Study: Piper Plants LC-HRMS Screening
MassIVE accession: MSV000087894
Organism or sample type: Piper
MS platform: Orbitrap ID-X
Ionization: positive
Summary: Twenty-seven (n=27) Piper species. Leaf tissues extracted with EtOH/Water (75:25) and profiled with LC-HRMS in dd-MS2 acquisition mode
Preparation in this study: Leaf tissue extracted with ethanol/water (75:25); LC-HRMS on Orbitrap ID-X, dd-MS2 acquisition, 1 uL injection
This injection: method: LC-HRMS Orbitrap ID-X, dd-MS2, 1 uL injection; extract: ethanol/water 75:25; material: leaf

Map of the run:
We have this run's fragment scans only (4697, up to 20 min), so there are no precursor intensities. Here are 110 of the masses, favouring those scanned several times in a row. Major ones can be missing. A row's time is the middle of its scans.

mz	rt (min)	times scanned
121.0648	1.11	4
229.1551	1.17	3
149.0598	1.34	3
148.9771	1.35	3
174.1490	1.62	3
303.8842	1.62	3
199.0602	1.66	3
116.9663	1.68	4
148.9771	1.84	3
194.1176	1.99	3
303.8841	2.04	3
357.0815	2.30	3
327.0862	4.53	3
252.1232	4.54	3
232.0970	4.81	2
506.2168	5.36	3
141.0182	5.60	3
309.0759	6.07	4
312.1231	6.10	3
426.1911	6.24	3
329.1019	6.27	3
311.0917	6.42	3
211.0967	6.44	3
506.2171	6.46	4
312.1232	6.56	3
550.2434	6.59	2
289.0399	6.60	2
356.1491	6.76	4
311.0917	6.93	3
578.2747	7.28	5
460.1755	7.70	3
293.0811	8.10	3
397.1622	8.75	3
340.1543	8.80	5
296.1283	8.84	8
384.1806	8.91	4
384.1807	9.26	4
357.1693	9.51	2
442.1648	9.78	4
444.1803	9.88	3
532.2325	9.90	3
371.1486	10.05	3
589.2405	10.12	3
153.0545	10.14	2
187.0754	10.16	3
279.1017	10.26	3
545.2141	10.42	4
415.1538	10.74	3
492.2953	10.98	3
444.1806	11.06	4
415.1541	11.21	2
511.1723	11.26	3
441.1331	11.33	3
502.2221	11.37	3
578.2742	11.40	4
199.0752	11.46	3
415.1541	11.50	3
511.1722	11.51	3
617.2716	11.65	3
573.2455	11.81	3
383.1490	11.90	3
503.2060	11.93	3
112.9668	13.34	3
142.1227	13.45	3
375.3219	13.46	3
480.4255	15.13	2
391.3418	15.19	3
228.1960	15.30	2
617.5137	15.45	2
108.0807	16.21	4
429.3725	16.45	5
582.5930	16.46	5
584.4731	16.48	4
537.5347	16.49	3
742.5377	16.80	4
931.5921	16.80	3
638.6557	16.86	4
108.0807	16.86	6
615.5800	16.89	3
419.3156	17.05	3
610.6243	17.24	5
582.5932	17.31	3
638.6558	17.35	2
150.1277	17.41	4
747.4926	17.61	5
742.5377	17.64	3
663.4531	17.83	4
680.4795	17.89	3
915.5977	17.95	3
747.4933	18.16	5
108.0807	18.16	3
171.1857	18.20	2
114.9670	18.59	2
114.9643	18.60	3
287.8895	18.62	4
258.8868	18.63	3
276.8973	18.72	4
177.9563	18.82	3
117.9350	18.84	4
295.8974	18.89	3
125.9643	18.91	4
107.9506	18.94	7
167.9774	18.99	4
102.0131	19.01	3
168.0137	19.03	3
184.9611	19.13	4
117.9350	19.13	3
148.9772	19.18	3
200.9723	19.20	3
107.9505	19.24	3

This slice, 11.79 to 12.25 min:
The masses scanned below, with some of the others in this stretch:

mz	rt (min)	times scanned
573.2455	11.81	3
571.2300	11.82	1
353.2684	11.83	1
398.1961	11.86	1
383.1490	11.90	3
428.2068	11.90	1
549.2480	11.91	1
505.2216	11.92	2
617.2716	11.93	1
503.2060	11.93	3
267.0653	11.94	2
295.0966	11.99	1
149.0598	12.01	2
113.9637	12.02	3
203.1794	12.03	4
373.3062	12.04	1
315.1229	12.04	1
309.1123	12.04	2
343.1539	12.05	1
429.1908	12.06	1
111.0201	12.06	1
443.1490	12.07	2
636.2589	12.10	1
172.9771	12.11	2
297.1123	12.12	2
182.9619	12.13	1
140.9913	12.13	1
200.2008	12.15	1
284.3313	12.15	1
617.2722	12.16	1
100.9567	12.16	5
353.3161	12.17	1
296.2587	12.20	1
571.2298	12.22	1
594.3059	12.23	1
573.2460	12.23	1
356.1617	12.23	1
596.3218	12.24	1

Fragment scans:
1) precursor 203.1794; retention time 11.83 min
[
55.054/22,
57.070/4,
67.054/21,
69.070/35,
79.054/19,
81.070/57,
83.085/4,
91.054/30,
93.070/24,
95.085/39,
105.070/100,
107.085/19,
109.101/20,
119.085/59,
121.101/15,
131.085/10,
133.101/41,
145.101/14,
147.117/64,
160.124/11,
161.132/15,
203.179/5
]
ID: The ion is C15H23+.
Annotated peaks: 55.054: C4H7+ | 57.070: C4H9+ | 67.054: C5H7+ | 69.070: C5H9+ | 79.054: C6H7+ | 81.070: C6H9+ | 83.085: C6H11+ | 91.054: C7H7+ | 93.070: C7H9+ | 95.085: C7H11+ | 105.070: C8H9+ | 107.085: C8H11+ | 109.101: C8H13+ | 119.085: C9H11+ | 121.101: C9H13+ | 131.085: C10H11+ | 133.101: C10H13+ | 145.101: C11H13+ | 147.117: C11H15+ | 160.124: C12H16+• | 161.132: C12H17+ | 203.179: C15H23+ (precursor)

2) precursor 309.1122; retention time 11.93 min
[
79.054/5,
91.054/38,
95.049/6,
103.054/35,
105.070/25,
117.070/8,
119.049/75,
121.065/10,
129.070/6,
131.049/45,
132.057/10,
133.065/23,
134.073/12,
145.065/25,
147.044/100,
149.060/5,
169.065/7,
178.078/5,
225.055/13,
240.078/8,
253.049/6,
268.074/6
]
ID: The ion is C19H17O4+.
Annotated peaks: 79.054: C6H7+ | 91.054: C7H7+ | 95.049: C6H7O+ | 103.054: C8H7+ | 105.070: C8H9+ | 117.070: C9H9+ | 119.049: C8H7O+ | 121.065: C8H9O+ | 129.070: C10H9+ | 131.049: C9H7O+ | 132.057: C9H8O+• | 133.065: C9H9O+ | 134.073: C9H10O+• | 145.065: C10H9O+ | 147.044: C9H7O2+ | 149.060: C9H9O2+ | 169.065: C12H9O+ | 253.049: C15H9O4+

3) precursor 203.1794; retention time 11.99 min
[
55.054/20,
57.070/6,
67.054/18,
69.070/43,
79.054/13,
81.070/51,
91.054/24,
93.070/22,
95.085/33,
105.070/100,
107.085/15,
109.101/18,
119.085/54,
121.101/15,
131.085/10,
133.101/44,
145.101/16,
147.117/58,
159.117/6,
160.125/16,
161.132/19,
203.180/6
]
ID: The ion is C15H23+.
Annotated peaks: 55.054: C4H7+ | 57.070: C4H9+ | 67.054: C5H7+ | 69.070: C5H9+ | 79.054: C6H7+ | 81.070: C6H9+ | 91.054: C7H7+ | 93.070: C7H9+ | 95.085: C7H11+ | 105.070: C8H9+ | 107.085: C8H11+ | 109.101: C8H13+ | 119.085: C9H11+ | 121.101: C9H13+ | 131.085: C10H11+ | 133.101: C10H13+ | 145.101: C11H13+ | 147.117: C11H15+ | 159.117: C12H15+ | 160.125: C12H16+• | 161.132: C12H17+ | 203.180: C15H23+ (precursor)

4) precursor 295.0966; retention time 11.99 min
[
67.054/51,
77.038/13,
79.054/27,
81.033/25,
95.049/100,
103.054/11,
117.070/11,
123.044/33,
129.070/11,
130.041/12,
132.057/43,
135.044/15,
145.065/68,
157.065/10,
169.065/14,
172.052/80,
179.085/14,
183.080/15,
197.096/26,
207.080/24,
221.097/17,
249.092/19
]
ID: The ion is C18H15O4+.
Annotated peaks: 67.054: C5H7+ | 77.038: C6H5+ | 79.054: C6H7+ | 81.033: C5H5O+ | 95.049: C6H7O+ | 103.054: C8H7+ | 117.070: C9H9+ | 123.044: C7H7O2+ | 129.070: C10H9+ | 130.041: C9H6O+• | 132.057: C9H8O+• | 135.044: C8H7O2+ | 145.065: C10H9O+ | 157.065: C11H9O+ | 169.065: C12H9O+ | 172.052: C11H8O2+• | 179.085: C14H11+ | 183.080: C13H11O+ | 197.096: C14H13O+ | 207.080: C15H11O+ | 221.097: C16H13O+

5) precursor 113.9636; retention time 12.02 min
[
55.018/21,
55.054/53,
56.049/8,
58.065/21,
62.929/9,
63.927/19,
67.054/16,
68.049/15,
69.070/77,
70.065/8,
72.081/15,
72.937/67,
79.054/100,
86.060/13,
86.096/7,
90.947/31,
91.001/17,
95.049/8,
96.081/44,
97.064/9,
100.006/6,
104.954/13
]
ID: Not annotated.

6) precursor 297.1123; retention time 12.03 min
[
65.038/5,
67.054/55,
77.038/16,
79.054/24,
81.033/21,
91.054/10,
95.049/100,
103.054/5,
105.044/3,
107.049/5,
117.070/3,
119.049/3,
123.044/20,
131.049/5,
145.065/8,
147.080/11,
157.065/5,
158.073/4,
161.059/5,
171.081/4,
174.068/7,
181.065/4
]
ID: The ion is C18H17O4+.
Annotated peaks: 65.038: C5H5+ | 67.054: C5H7+ | 77.038: C6H5+ | 79.054: C6H7+ | 81.033: C5H5O+ | 91.054: C7H7+ | 95.049: C6H7O+ | 103.054: C8H7+ | 107.049: C7H7O+ | 123.044: C7H7O2+ | 131.049: C9H7O+ | 145.065: C10H9O+ | 147.080: C10H11O+ | 157.065: C11H9O+ | 161.059: C10H9O2+ | 171.081: C12H11O+

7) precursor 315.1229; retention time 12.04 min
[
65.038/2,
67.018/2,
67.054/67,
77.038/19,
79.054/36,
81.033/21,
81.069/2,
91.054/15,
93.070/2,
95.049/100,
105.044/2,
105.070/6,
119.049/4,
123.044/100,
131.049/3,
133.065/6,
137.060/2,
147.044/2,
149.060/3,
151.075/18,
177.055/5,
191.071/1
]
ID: Ion C18H19O5+, likely [M+H]+ of C18H18O5; structure open.
Annotated peaks: 67.054: C5H7+ | 77.038: C6H5+ | 79.054: C6H7+ | 81.033: C5H5O+ | 91.054: C7H7+ | 95.049: C6H7O+ | 105.070: C8H9+ | 119.049: C8H7O+ | 123.044: C7H7O2+ | 133.065: C9H9O+ | 151.075: C9H11O2+ | 177.055: C10H9O3+

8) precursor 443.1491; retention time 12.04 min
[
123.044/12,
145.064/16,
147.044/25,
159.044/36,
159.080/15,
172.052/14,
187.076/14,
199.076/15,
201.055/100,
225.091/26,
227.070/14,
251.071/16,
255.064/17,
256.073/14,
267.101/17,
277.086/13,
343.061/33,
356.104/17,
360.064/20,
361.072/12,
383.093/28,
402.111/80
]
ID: Ion C27H23O6+, likely [M+H]+ of C27H22O6; structure open.
Annotated peaks: 123.044: C7H7O2+ | 145.064: C10H9O+ | 147.044: C9H7O2+ | 159.044: C10H7O2+ | 159.080: C11H11O+ | 172.052: C11H8O2+• | 199.076: C13H11O2+ | 201.055: C12H9O3+ | 225.091: C15H13O2+ | 227.070: C14H11O3+ | 251.071: C16H11O3+ | 255.064: C15H11O4+ | 256.073: C15H12O4+• | 267.101: C17H15O3+ | 277.086: C18H13O3+ | 356.104: C23H16O4+•
Possible structures for C27H22O6 [M+H]+ (probability): Mulberrofuran H, CC12C=C(c3c(O)cc(-c4cc5ccc(O)cc5o4)cc3O)CC(C1)c1ccc(O)cc1O2 13% | none of these 87%

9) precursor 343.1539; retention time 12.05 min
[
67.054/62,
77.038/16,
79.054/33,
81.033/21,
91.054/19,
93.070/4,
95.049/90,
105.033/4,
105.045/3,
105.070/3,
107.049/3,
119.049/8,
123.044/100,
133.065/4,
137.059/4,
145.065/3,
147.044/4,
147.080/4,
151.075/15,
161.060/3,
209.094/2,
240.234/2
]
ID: The ion is C20H23O5+.
Annotated peaks: 67.054: C5H7+ | 77.038: C6H5+ | 79.054: C6H7+ | 81.033: C5H5O+ | 91.054: C7H7+ | 93.070: C7H9+ | 95.049: C6H7O+ | 119.049: C8H7O+ | 123.044: C7H7O2+ | 137.059: C8H9O2+ | 151.075: C9H11O2+

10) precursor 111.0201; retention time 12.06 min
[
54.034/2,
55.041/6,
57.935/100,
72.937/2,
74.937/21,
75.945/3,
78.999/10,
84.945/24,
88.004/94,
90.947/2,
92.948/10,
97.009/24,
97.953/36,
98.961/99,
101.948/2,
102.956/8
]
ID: Reads as inorganic or metal-containing ion.

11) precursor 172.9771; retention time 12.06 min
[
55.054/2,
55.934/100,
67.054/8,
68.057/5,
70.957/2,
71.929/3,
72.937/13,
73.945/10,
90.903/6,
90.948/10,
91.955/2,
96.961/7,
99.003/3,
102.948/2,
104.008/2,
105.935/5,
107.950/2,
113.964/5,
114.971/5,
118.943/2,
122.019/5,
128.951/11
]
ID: Reads as inorganic or metal-containing ion.

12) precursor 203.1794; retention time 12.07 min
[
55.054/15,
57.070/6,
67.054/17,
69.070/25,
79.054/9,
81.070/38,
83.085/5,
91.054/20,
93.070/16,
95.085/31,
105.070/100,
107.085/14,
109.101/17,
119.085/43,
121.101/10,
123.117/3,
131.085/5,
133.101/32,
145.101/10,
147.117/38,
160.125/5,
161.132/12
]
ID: The ion is C15H23+.
Annotated peaks: 55.054: C4H7+ | 57.070: C4H9+ | 67.054: C5H7+ | 69.070: C5H9+ | 79.054: C6H7+ | 81.070: C6H9+ | 83.085: C6H11+ | 91.054: C7H7+ | 93.070: C7H9+ | 95.085: C7H11+ | 105.070: C8H9+ | 107.085: C8H11+ | 109.101: C8H13+ | 119.085: C9H11+ | 121.101: C9H13+ | 131.085: C10H11+ | 133.101: C10H13+ | 145.101: C11H13+ | 147.117: C11H15+ | 161.132: C12H17+

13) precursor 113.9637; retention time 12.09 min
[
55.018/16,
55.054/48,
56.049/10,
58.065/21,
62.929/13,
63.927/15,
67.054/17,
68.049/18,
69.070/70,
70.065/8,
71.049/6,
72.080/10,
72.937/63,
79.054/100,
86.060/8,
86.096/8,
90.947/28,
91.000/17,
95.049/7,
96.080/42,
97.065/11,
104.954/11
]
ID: No confident match or formula.

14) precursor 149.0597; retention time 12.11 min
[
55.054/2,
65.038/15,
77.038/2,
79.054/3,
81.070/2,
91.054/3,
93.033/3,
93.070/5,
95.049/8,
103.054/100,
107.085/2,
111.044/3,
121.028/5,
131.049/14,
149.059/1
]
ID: The ion is C9H9O2+.
Annotated peaks: 65.038: C5H5+ | 93.070: C7H9+ | 95.049: C6H7O+ | 103.054: C8H7+ | 121.028: C7H5O2+ | 131.049: C9H7O+ | 149.059: C9H9O2+ (precursor)

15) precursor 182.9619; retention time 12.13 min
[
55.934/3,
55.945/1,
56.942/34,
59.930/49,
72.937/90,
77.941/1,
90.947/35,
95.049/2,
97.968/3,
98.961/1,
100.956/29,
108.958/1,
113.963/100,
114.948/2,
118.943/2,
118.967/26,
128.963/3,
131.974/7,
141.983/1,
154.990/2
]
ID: Reads as inorganic or metal-containing ion.

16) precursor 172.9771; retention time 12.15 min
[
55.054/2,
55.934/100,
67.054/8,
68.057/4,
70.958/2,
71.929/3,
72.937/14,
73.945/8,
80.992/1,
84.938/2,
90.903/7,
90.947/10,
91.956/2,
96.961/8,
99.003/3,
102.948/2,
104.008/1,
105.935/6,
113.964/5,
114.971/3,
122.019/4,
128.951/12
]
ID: Reads as inorganic or metal-containing ion.

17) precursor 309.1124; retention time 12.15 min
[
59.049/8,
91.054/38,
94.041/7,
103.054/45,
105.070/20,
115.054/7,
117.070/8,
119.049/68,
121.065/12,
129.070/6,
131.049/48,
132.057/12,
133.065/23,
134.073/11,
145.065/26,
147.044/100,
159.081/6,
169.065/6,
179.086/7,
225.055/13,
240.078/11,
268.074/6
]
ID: The ion is C19H17O4+.
Annotated peaks: 59.049: C3H7O+ | 91.054: C7H7+ | 103.054: C8H7+ | 105.070: C8H9+ | 115.054: C9H7+ | 117.070: C9H9+ | 119.049: C8H7O+ | 121.065: C8H9O+ | 129.070: C10H9+ | 131.049: C9H7O+ | 132.057: C9H8O+• | 133.065: C9H9O+ | 134.073: C9H10O+• | 145.065: C10H9O+ | 147.044: C9H7O2+ | 159.081: C11H11O+ | 169.065: C12H9O+ | 179.086: C14H11+ | 225.055: C14H9O3+ | 240.078: C15H12O3+•

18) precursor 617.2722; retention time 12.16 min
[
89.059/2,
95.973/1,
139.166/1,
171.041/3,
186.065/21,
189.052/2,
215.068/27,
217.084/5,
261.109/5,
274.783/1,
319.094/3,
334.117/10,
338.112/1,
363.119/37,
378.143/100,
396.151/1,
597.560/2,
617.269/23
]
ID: Ion C34H42NaO9+, likely [M+Na]+ of C34H42O9; structure open.
Annotated peaks: 186.065: C10H11NaO2+• | 215.068: C11H12NaO3+ | 217.084: C11H14NaO3+ | 261.109: C13H18NaO4+ | 334.117: C19H19NaO4+• | 363.119: C20H20NaO5+ | 378.143: C21H23NaO5+• | 617.269: C34H42NaO9+ (precursor)

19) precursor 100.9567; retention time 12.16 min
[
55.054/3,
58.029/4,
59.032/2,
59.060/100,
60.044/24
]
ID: No annotation.

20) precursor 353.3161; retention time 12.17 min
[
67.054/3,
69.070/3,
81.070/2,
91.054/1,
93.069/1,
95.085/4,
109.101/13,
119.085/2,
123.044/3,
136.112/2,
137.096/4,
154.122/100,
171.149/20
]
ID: Ion C21H41N2O2+, likely [M+H]+ of C21H40N2O2; structure open.
Annotated peaks: 109.101: C8H13+ | 137.096: C9H13O+ | 154.122: C9H16NO+ | 171.149: C9H19N2O+

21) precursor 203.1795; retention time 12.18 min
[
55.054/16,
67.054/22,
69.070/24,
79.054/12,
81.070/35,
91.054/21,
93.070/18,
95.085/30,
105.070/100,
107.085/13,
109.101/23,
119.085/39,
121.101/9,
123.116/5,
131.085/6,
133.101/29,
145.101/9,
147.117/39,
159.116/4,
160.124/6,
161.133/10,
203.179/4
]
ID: The ion is C15H23+.
Annotated peaks: 55.054: C4H7+ | 67.054: C5H7+ | 69.070: C5H9+ | 79.054: C6H7+ | 81.070: C6H9+ | 91.054: C7H7+ | 93.070: C7H9+ | 95.085: C7H11+ | 105.070: C8H9+ | 107.085: C8H11+ | 109.101: C8H13+ | 119.085: C9H11+ | 121.101: C9H13+ | 123.116: C9H15+ | 131.085: C10H11+ | 133.101: C10H13+ | 145.101: C11H13+ | 147.117: C11H15+ | 161.133: C12H17+ | 203.179: C15H23+ (precursor)

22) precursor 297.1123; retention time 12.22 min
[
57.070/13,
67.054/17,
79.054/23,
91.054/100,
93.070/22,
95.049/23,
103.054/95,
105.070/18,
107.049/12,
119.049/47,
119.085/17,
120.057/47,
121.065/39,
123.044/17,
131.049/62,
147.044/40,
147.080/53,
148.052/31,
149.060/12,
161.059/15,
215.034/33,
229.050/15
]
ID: The ion is C18H17O4+.
Annotated peaks: 57.070: C4H9+ | 67.054: C5H7+ | 79.054: C6H7+ | 91.054: C7H7+ | 93.070: C7H9+ | 95.049: C6H7O+ | 103.054: C8H7+ | 105.070: C8H9+ | 107.049: C7H7O+ | 119.049: C8H7O+ | 119.085: C9H11+ | 120.057: C8H8O+• | 121.065: C8H9O+ | 123.044: C7H7O2+ | 131.049: C9H7O+ | 147.044: C9H7O2+ | 147.080: C10H11O+ | 148.052: C9H8O2+• | 149.060: C9H9O2+ | 161.059: C10H9O2+ | 215.034: C12H7O4+ | 229.050: C13H9O4+

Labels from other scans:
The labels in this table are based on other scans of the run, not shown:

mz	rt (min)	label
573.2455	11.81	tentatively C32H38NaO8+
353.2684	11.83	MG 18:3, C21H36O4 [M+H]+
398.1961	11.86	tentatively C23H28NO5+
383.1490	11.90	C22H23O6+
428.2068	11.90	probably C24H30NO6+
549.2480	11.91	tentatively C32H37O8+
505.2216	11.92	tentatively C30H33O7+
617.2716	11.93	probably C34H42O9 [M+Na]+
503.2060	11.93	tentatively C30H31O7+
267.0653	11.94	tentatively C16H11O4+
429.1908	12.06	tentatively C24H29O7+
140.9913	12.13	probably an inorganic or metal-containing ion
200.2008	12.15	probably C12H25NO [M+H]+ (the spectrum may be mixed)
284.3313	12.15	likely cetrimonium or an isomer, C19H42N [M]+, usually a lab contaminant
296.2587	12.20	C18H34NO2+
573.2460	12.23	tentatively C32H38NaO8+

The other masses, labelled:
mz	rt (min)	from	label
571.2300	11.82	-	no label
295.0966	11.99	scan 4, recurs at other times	C18H15O4+ (perhaps background, or a peak's tail)
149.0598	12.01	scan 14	C9H9O2+
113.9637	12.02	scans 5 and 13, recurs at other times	no label (perhaps background, or a peak's tail)
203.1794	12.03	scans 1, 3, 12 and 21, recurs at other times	C15H23+ (perhaps background, or a peak's tail)
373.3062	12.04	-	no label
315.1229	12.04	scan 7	probably C18H18O5 [M+H]+
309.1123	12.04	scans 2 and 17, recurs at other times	C19H17O4+ (perhaps background, or a peak's tail)
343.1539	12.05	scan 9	C20H23O5+
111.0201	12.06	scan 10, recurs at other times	probably an inorganic or metal-containing ion (perhaps background, or a peak's tail)
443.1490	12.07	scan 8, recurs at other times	probably C27H22O6 [M+H]+ (perhaps background, or a peak's tail)
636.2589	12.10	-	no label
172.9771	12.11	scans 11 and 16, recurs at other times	probably an inorganic or metal-containing ion (perhaps background, or a peak's tail)
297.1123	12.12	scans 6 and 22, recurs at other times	C18H17O4+ (perhaps background, or a peak's tail)
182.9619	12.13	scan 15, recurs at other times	probably an inorganic or metal-containing ion (perhaps background, or a peak's tail)
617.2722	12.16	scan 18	probably C34H42O9 [M+Na]+
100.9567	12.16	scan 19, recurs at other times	no label (perhaps background, or a peak's tail)
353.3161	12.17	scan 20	probably C21H40N2O2 [M+H]+
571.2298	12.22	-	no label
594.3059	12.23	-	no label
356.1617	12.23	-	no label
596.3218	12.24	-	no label